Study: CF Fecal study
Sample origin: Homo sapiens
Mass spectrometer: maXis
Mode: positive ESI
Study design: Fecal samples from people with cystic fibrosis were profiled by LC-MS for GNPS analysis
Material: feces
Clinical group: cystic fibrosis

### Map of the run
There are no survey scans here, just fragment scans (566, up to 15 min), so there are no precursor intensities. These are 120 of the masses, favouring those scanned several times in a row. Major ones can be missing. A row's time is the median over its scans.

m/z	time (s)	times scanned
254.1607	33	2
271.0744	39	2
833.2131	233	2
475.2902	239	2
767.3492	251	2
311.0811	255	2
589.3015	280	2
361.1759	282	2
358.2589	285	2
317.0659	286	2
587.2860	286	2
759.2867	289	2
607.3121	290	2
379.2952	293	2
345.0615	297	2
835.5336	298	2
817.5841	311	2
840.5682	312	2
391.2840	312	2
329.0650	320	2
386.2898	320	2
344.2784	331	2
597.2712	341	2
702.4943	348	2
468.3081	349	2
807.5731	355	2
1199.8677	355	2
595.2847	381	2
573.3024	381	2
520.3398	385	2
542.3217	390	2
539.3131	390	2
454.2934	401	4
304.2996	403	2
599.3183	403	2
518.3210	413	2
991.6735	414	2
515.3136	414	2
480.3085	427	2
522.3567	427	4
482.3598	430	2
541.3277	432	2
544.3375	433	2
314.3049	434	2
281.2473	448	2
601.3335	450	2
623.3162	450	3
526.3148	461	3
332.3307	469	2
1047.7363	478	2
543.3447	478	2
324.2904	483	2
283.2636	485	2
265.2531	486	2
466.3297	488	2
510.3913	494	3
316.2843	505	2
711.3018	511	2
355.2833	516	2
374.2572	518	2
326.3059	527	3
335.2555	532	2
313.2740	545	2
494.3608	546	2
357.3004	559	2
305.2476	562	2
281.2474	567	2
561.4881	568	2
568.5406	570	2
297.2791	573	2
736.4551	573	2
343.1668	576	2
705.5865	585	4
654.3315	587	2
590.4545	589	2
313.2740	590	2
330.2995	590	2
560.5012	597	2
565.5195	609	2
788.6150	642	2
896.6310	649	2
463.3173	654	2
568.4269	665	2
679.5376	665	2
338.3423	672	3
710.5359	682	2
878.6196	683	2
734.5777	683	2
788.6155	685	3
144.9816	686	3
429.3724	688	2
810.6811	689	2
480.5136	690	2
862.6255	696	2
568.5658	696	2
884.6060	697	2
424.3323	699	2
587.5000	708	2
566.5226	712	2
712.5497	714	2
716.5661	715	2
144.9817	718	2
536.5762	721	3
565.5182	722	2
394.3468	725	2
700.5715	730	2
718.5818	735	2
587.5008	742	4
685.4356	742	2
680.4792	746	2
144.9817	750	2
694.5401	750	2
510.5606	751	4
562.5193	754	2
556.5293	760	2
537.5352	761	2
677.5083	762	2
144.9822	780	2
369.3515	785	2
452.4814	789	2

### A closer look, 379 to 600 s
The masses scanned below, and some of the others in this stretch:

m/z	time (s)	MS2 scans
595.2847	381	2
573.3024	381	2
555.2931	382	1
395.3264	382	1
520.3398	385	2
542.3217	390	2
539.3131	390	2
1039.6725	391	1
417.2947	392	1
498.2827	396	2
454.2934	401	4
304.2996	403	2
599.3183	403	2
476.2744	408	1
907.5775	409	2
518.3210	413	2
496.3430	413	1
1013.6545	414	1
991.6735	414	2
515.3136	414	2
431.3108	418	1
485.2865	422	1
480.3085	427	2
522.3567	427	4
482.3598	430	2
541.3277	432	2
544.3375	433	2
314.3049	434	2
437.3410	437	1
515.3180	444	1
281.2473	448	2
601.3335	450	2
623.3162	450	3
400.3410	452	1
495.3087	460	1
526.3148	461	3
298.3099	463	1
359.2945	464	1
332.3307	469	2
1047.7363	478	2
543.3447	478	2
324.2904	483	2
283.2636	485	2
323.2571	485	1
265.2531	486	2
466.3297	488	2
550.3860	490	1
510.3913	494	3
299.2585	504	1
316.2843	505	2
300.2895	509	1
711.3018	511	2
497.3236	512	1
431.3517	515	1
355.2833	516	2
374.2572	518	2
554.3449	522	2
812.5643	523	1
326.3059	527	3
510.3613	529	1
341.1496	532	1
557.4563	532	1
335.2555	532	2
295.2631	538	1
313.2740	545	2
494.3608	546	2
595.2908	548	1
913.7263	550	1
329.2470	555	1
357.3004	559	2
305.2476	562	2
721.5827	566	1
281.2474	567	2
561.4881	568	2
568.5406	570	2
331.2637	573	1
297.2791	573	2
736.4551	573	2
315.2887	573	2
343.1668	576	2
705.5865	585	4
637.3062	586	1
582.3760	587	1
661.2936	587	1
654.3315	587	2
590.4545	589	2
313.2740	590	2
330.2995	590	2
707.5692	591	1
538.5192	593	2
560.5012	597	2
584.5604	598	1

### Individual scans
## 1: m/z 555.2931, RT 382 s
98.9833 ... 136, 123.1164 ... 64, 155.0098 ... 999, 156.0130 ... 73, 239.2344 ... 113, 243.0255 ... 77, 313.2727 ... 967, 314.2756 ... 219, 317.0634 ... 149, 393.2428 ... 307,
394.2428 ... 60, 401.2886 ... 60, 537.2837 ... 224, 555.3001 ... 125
Tentatively the lipid LPI 16:0 (C25H49O12P, [M+H-H2O]+). (p = 0.52)

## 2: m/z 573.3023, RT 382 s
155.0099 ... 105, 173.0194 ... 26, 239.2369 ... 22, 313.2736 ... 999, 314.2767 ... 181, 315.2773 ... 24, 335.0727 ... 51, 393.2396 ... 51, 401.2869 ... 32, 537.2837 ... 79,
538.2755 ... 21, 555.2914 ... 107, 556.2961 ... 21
Appears at about the same time as scan 1, and the two masses fit one molecule, C25H49O12P, as [M+H-H2O]+ there and [M+H]+ here. Probably LPI 16:0, C25H49O12P, as [M+H]+. (p = 0.88)

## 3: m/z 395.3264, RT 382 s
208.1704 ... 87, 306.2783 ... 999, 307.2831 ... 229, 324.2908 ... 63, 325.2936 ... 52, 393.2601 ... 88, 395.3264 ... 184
Tentative composition C23H43N2O3+. (p = 0.74)

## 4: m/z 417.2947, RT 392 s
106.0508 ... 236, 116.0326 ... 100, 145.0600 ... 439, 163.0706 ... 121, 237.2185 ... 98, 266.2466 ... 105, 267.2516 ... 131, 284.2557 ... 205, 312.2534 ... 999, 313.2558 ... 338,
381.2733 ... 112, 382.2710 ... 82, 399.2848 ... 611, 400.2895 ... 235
C21H41N2O6+; most likely C21H40N2O6 as [M+H]+. No structure assigned. (p = 0.98).
Ranked candidates for C21H40N2O6 [M+H]+:
- CCCCCCCCCCCCCC(O)CC(=O)NCC(=O)NC(CO)C(=O)O (in silico), p=20%
- CC(C)CCCCCCCCCCC(O)CC(=O)NCC(=O)NC(CO)C(=O)O (in silico), p=4%
- other, p=76%

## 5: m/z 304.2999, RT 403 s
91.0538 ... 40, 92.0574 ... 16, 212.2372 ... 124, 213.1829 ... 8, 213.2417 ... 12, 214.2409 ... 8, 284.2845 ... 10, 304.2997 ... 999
[M]+ of C21H38N: Benzododecinium, CCCCCCCCCCCC[N+](C)(C)Cc1ccccc1, or an isomer much like it. (p = 0.96)

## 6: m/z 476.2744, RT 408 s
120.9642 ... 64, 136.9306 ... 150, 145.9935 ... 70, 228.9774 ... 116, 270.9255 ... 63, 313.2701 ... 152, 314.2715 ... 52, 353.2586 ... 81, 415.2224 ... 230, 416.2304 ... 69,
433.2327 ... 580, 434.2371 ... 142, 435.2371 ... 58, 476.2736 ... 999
[M+Na]+ of C21H44NO7P. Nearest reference: LPE 16:0; the fit is partial.

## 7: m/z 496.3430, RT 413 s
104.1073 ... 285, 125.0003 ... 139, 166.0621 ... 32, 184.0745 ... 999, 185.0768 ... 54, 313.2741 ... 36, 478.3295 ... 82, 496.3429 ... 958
[M+H]+ of LPC 16:0, C24H50NO7P (rule-based lipid annotation). The spectrum gives chain length, not branching or attachment site.

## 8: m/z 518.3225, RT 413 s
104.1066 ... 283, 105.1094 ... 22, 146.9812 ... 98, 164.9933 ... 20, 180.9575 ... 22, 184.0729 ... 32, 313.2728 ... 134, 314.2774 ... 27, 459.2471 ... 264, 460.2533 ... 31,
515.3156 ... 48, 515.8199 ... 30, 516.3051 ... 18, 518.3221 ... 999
Comes out with scan 7, and together they fit one molecule, C24H50NO7P, as [M+H]+ there and [M+Na]+ here. So this ion is probably C24H50NNaO7P+.

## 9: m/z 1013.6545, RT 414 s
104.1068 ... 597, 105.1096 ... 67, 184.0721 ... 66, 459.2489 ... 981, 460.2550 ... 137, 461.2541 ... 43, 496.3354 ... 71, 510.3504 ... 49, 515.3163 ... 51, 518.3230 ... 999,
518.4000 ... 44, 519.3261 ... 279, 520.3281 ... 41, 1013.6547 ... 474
Comes out with scan 7, and the two masses fit one molecule, C24H50NO7P, as [M+H]+ there and [2M+Na]+ here. So this ion is probably C48H100N2NaO14P2+.

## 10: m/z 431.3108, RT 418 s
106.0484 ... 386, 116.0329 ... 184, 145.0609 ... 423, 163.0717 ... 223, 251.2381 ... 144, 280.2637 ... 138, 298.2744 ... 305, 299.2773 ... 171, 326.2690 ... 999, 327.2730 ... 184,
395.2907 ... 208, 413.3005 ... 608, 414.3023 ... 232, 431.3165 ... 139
C22H43N2O6+; most likely C22H42N2O6 as [M+H]+. No structure assigned. (p = 0.99). Class: Carboxylic acids and derivatives.
Ranked candidates for C22H42N2O6 [M+H]+:
- N-3-hydroxy-13-methyl-hexadecanoyl glycyl-serine, CC(C)CCCCCCCCCCCC(O)CC(=O)NCC(=O)NC(CO)C(=O)O, p=46%
- CCCCCCCCCCCCCCC(O)CC(=O)NCC(=O)NC(CO)C(=O)O (in silico), p=4%
- other, p=50%

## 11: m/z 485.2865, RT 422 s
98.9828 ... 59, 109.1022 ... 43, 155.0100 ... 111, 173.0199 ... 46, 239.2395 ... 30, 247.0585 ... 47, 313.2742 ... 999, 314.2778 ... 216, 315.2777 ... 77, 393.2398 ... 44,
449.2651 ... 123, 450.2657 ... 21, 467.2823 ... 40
C22H45O9P, seen as [M+H]+: LPG 16:0.

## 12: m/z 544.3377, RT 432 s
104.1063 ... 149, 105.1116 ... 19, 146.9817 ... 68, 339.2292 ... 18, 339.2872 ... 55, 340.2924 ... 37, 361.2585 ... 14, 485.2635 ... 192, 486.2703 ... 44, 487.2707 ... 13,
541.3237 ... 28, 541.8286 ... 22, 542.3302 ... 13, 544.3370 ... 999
C26H52NNaO7P+; most likely C26H52NO7P as [M+Na]+. No structure assigned. (p = 0.97)

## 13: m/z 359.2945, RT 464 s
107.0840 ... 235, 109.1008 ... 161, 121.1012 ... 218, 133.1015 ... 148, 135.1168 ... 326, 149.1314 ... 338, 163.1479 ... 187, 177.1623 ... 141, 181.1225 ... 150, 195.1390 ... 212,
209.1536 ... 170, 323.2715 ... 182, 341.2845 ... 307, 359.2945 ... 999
Ion formula C24H39O2+; adduct and structure open. (p = 1.00)

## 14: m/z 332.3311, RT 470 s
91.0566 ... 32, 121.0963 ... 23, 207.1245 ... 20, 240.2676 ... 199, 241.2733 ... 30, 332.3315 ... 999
[M]+ of C23H42N: Benzyl-dimethyl-tetradecylammonium, CCCCCCCCCCCCCC[N+](C)(C)Cc1ccccc1, or an isomer much like it. (p = 0.94) Class: Benzene and substituted derivatives.

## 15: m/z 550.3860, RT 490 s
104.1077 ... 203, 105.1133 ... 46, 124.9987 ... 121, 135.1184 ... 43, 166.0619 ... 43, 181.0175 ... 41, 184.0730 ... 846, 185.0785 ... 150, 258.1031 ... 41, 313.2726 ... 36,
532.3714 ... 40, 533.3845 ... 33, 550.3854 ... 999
LPC 20:1, C28H56NO7P, [M+H]+; lysophosphatidylcholine by its class-specific fragments.

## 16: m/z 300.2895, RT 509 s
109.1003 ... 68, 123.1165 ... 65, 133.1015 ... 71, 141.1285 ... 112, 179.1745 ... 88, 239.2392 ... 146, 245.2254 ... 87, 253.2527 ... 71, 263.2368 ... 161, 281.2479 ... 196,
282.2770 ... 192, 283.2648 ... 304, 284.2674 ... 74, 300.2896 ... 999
C18H38NO2+; most likely C18H37NO2 as [M+H]+. No structure assigned.

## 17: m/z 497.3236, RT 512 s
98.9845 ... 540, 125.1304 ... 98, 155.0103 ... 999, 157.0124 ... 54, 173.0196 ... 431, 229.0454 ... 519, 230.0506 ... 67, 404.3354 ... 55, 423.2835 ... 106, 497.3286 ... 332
Lipid LPG O-18:1 (C24H49O8P, [M+H]+); chains and positions are not fixed. (p = 0.90)

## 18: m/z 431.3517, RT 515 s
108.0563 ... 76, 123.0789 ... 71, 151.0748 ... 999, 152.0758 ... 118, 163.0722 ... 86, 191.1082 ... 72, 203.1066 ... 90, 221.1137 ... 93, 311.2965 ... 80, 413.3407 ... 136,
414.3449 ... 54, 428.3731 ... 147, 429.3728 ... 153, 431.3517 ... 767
C28H47O3+; most likely C28H46O3 as [M+H]+. No structure assigned. A better scan would help confirm this. (p = 0.79).
Ranked candidates for C28H46O3 [M+H]+:
- Cc1c(O)cc2c(c1C)OC(C)(C(=O)CCC(C)CCCC(C)CCCC(C)C)CC2 (in silico), p=7%
- Cc1c(O)cc2c(c1C)OC(C)(CCCC(C)CCCC(C)CCCC(C)C)CC2=O, p=4%
- other, p=89%

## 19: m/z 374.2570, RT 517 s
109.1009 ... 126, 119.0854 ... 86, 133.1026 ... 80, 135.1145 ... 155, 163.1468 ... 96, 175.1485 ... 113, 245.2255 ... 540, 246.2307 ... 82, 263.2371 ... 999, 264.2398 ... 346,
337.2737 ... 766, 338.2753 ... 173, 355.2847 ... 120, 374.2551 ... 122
Tentative composition C25H32N3+.

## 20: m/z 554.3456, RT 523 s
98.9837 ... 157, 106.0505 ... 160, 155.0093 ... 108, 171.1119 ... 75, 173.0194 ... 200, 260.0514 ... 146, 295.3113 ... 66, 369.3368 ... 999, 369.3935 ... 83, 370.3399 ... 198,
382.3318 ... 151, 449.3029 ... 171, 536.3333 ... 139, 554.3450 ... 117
Probably LPS 20:0, C26H52NO9P, as [M+H]+. (p = 0.74)

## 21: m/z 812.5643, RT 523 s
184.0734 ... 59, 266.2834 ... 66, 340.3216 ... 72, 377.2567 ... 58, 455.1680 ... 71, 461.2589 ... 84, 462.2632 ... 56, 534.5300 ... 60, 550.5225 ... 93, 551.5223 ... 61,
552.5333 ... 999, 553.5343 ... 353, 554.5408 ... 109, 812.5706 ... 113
C41H83NO12P+; most likely C41H82NO12P as [M+H]+. No structure assigned. (p = 0.80)

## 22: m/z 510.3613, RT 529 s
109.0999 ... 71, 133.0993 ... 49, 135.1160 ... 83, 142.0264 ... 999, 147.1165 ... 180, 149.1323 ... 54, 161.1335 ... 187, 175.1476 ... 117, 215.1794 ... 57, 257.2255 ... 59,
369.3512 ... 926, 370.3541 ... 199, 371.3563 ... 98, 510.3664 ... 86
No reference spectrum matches. Formula: undetermined. Small ions: 161.1335 C12H17+, 149.1323 C11H17+, 147.1165 C11H15+.

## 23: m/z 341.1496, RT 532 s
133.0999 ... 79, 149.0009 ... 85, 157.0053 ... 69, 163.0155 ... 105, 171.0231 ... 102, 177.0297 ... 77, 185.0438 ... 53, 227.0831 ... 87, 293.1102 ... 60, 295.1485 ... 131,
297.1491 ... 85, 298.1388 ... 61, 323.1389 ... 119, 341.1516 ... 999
Tentative composition C19H21N2O4+.

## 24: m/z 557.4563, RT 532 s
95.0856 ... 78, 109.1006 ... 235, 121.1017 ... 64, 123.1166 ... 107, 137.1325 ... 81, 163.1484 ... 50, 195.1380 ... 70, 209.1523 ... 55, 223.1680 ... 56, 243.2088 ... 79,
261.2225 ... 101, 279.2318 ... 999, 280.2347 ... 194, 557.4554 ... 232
Ion formula C36H61O4+; adduct and structure open. (p = 1.00)

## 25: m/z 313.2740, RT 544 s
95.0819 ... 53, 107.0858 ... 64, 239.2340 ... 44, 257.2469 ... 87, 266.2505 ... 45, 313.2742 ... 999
C19H37O3+; most likely C19H36O3 as [M+H]+. No structure assigned. (p = 0.77)

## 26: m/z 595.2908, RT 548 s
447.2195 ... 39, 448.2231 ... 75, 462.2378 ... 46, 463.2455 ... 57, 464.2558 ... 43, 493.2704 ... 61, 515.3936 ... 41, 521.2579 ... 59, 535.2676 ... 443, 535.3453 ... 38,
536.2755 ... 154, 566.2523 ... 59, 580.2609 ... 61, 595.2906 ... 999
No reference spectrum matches. Formula: undetermined. Precursor loses C2H4O2 to 535.2676, C5H8O4 to 463.2455.

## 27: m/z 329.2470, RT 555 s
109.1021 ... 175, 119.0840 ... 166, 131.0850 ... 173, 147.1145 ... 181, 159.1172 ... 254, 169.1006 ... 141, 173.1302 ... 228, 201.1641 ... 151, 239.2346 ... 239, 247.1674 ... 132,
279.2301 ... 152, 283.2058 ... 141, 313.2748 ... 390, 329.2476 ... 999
Tentative composition C22H33O2+.

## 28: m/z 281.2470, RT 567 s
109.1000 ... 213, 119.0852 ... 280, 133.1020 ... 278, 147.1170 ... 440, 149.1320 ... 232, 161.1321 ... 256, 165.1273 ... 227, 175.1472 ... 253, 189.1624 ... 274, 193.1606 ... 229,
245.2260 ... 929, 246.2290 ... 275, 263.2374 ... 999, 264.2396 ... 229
C18H33O2+; most likely C18H32O2 as [M+H]+. No structure assigned. (p = 0.82) Class: Fatty Acyls.

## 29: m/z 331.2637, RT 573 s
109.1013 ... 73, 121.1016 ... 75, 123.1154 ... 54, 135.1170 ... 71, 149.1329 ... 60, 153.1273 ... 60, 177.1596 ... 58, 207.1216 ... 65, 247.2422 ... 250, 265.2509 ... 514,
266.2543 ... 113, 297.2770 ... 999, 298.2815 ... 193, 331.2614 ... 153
Ion formula C22H35O2+; adduct and structure open. A better scan would help confirm this. Some main peaks are unassigned, so the spectrum may be mixed.

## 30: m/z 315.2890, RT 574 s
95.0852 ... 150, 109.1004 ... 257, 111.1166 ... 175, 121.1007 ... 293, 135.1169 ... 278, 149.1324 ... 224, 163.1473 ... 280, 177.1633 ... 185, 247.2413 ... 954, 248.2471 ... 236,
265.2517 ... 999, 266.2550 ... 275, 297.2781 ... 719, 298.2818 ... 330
C19H39O3+; most likely C19H38O3 as [M+H]+. No structure assigned. (p = 0.99).
Ranked candidates for C19H38O3 [M+H]+:
- methyl 10-hydroxyoctadecanoate, CCCCCCCCC(O)CCCCCCCCC(=O)OC, p=15%
- methyl 11-hydroxyoctadecanoate, CCCCCCCC(O)CCCCCCCCCC(=O)OC, p=11%
- Methyl 12-hydroxyoctadecanoate, CCCCCCC(O)CCCCCCCCCCC(=O)OC, p=9%
- methyl 13-hydroxyoctadecanoate, CCCCCC(O)CCCCCCCCCCCC(=O)OC, p=9%
- methyl (9R)-9-hydroxyoctadecanoate, CCCCCCCCCC(O)CCCCCCCC(=O)OC, p=9%
- other, p=47%

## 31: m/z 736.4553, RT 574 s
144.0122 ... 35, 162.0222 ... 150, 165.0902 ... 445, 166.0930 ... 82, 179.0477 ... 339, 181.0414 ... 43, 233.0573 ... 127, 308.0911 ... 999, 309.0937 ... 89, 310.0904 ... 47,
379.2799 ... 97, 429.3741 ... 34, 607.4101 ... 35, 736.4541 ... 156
C39H66N3O8S+; most likely C39H65N3O8S as [M+H]+. No structure assigned. (p = 0.89)

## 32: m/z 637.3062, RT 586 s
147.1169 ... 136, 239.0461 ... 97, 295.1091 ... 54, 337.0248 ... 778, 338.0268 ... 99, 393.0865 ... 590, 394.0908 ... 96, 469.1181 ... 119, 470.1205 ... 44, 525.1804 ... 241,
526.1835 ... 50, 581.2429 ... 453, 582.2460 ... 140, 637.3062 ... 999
Tentative composition C33H51O8P2+. (p = 0.58).
Ranked candidates for C33H50O8P2 [M+H]+:
- CC(C)(C)c1ccc(OP2(=O)OCC3(CO2)COP(=O)(Oc2ccc(C(C)(C)C)cc2C(C)(C)C)OC3)c(C(C)(C)C)c1, p=47%
- other, p=53%

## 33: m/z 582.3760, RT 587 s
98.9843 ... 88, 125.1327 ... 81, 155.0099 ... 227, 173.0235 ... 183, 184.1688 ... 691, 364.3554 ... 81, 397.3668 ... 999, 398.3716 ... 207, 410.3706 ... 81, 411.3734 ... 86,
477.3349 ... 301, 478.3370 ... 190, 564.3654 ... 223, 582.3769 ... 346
Tentatively the lipid LPS 22:0 (C28H56NO9P, [M+H]+). (p = 0.63)

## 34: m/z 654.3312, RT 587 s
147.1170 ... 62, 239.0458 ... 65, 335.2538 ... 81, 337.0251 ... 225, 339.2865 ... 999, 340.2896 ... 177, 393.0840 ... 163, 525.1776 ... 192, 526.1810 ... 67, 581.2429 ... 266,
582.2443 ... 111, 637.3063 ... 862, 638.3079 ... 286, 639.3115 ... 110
Tentative composition C33H54NO8P2+. (p = 0.66).
Ranked candidates for C33H50O8P2 [M+NH4]+:
- CC(C)(C)c1ccc(OP2(=O)OCC3(CO2)COP(=O)(Oc2ccc(C(C)(C)C)cc2C(C)(C)C)OC3)c(C(C)(C)C)c1, p=27%
- CC(C)(C)c1cccc(C(C)(C)C)c1OP1(=O)OCC2(CO1)COP(=O)(Oc1c(C(C)(C)C)cccc1C(C)(C)C)OC2 (in silico), p=3%
- other, p=70%

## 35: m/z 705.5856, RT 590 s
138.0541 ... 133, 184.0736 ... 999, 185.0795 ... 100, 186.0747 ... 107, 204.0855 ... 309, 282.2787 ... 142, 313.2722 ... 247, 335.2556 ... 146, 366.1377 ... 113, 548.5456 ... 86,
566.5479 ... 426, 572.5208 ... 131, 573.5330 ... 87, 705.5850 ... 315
Tentative composition C39H82N2O6P+. A better scan would help confirm this. (p = 0.65)

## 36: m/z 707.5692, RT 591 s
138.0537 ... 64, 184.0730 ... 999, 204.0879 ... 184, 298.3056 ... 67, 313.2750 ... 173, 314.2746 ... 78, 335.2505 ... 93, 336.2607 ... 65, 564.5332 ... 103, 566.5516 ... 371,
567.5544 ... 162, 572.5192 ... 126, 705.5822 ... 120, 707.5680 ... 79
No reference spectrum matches. Formula candidates: C38H80N2O7P+, score 0.16. Precursor loses C2H8NO4P to 566.5516.

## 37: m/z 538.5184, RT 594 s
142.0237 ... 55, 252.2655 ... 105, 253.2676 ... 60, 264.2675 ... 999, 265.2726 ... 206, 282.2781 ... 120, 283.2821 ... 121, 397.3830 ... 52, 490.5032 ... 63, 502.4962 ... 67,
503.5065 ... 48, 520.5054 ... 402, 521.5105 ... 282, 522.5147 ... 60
[M+H]+ of Cer 18:1;O2/16:0, C34H67NO3 (rule-based lipid annotation).

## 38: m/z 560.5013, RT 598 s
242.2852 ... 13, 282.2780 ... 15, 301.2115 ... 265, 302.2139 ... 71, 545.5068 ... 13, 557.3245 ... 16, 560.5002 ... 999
Elutes with scan 37, and the two masses fit one molecule, C34H67NO3, as [M+H]+ there and [M+Na]+ here. Tentatively the lipid Cer 34:1;O2 (C34H67NO3, [M+Na]+). Another ion of the same compound would help confirm this. (p = 0.56)

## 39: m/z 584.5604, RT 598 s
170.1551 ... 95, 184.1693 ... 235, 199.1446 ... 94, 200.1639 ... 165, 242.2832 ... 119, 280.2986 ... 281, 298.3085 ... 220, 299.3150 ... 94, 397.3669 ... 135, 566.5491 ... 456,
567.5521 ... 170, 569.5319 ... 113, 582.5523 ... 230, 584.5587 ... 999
C36H74NO4+; most likely C36H73NO4 as [M+H]+. No structure assigned. (p = 0.94)

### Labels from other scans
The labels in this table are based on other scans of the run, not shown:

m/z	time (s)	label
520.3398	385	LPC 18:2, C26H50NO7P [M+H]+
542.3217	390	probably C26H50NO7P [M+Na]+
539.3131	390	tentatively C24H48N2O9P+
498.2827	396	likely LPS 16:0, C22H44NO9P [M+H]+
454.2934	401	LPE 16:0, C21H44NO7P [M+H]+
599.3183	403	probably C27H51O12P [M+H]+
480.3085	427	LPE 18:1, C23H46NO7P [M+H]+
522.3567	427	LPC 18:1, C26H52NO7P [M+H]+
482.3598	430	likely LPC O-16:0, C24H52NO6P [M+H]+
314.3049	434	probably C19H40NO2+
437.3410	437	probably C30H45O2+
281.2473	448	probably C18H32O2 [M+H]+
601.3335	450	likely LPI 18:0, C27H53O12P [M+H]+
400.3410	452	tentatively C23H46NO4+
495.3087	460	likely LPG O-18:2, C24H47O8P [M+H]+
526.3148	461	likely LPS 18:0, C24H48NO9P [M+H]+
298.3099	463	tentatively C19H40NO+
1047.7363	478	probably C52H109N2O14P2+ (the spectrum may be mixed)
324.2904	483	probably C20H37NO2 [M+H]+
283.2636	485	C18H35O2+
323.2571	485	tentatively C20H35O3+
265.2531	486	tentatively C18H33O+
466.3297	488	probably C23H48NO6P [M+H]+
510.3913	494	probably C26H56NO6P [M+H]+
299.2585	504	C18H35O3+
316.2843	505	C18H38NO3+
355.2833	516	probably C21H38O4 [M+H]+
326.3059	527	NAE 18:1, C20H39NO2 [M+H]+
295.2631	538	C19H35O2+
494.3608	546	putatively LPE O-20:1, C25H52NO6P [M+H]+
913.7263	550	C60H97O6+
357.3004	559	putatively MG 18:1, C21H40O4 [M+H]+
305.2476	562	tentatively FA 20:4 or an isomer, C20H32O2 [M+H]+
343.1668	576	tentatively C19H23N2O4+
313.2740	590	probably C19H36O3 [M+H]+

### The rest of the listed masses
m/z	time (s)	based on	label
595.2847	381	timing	probably [M+Na]+ of the molecule that gives 573.3024 (likely LPI 16:0)
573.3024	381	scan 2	likely LPI 16:0, C25H49O12P [M+H]+
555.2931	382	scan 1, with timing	probably [M+H-H2O]+ of the molecule that gives 573.3024 (likely LPI 16:0)
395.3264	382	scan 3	tentatively C23H43N2O3+
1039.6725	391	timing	probably [2M+H]+ of the molecule that gives 542.3217 (C26H50NO7P)
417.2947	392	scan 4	probably C21H40N2O6 [M+H]+
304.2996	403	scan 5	Benzododecinium or an isomer, C21H38N [M]+, usually a lab contaminant
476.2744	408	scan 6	tentatively LPE 16:0 or an isomer, C21H44NO7P [M+Na]+
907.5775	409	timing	probably [2M+H]+ of the molecule that gives 476.2744 (tentatively LPE 16:0 or an isomer)
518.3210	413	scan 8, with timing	probably [M+Na]+ of the molecule that gives 496.3430 (LPC 16:0)
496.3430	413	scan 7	LPC 16:0, C24H50NO7P [M+H]+
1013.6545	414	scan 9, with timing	probably [2M+Na]+ of the molecule that gives 496.3430 (LPC 16:0)
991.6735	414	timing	probably [2M+H]+ of the molecule that gives 496.3430 (LPC 16:0)
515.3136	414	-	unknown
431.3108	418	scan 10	probably C22H42N2O6 [M+H]+
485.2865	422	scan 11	putatively LPG 16:0, C22H45O9P [M+H]+
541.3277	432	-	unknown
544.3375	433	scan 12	probably C26H52NO7P [M+Na]+
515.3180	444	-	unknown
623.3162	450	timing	probably [M+Na]+ of the molecule that gives 601.3335 (likely LPI 18:0)
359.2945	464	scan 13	C24H39O2+
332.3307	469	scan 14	Benzyl-dimethyl-tetradecylammonium or an isomer, C23H42N [M]+, usually a lab contaminant
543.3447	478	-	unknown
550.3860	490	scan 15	LPC 20:1, C28H56NO7P [M+H]+
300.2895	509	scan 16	probably C18H37NO2 [M+H]+
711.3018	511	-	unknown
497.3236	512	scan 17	LPG O-18:1, C24H49O8P [M+H]+
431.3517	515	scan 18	probably C28H46O3 [M+H]+
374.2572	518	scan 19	tentatively C25H32N3+
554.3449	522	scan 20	likely LPS 20:0, C26H52NO9P [M+H]+
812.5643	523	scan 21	probably C41H82NO12P [M+H]+
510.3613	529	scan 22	unknown
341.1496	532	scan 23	tentatively C19H21N2O4+
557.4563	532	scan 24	C36H61O4+
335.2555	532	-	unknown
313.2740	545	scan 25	probably C19H36O3 [M+H]+
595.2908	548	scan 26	unknown
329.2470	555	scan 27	tentatively C22H33O2+
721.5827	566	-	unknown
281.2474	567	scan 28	probably C18H32O2 [M+H]+
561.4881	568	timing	probably [2M+H]+ of the molecule that gives 281.2474 (C18H32O2)
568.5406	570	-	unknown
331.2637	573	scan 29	probably C22H35O2+ (the spectrum may be mixed)
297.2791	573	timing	probably [M+H-H2O]+ of the molecule that gives 315.2887 (C19H38O3)
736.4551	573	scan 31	probably C39H65N3O8S [M+H]+
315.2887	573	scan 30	probably C19H38O3 [M+H]+
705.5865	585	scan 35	tentatively C39H82N2O6P+
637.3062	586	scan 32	tentatively C33H51O8P2+
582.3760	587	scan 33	tentatively LPS 22:0, C28H56NO9P [M+H]+
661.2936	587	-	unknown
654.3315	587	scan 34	tentatively C33H54NO8P2+
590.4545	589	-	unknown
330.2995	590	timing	probably [M+NH4]+ of the molecule that gives 313.2740 (C19H36O3)
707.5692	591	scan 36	unknown
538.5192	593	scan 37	Cer 18:1;O2/16:0, C34H67NO3 [M+H]+
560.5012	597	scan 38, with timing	probably [M+Na]+ of the molecule that gives 538.5192 (Cer 18:1;O2/16:0)
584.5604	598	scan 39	probably C36H73NO4 [M+H]+

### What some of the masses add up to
- At 381 s, 3 masses probably come from one molecule, likely LPI 16:0 (C25H49O12P): 573.3024 [M+H]+, 595.2847 [M+Na]+ and 555.2931 [M+H-H2O]+.
- At 390 s, 2 masses probably come from one molecule, C26H50NO7P: 542.3217 [M+Na]+ and 1039.6725 [2M+H]+.
- At 408 s, 2 masses probably come from one molecule, tentatively LPE 16:0 or an isomer (C21H44NO7P): 476.2744 [M+Na]+ and 907.5775 [2M+H]+.
- At 413 s, 4 masses probably come from one molecule, LPC 16:0 (C24H50NO7P): 496.3430 [M+H]+, 518.3210 [M+Na]+, 991.6735 [2M+H]+ and 1013.6545 [2M+Na]+.
- At 450 s, 2 masses probably come from one molecule, likely LPI 18:0 (C27H53O12P): 601.3335 [M+H]+ and 623.3162 [M+Na]+.
- At 567 s, 2 masses probably come from one molecule, C18H32O2: 281.2474 [M+H]+ and 561.4881 [2M+H]+.
- At 573 s, 2 masses probably come from one molecule, C19H38O3: 315.2887 [M+H]+ and 297.2791 [M+H-H2O]+.
- At 590 s, 2 masses probably come from one molecule, C19H36O3: 313.2740 [M+H]+ and 330.2995 [M+NH4]+.
- At 593 s, 2 masses probably come from one molecule, Cer 18:1;O2/16:0 (C34H67NO3): 538.5192 [M+H]+ and 560.5012 [M+Na]+.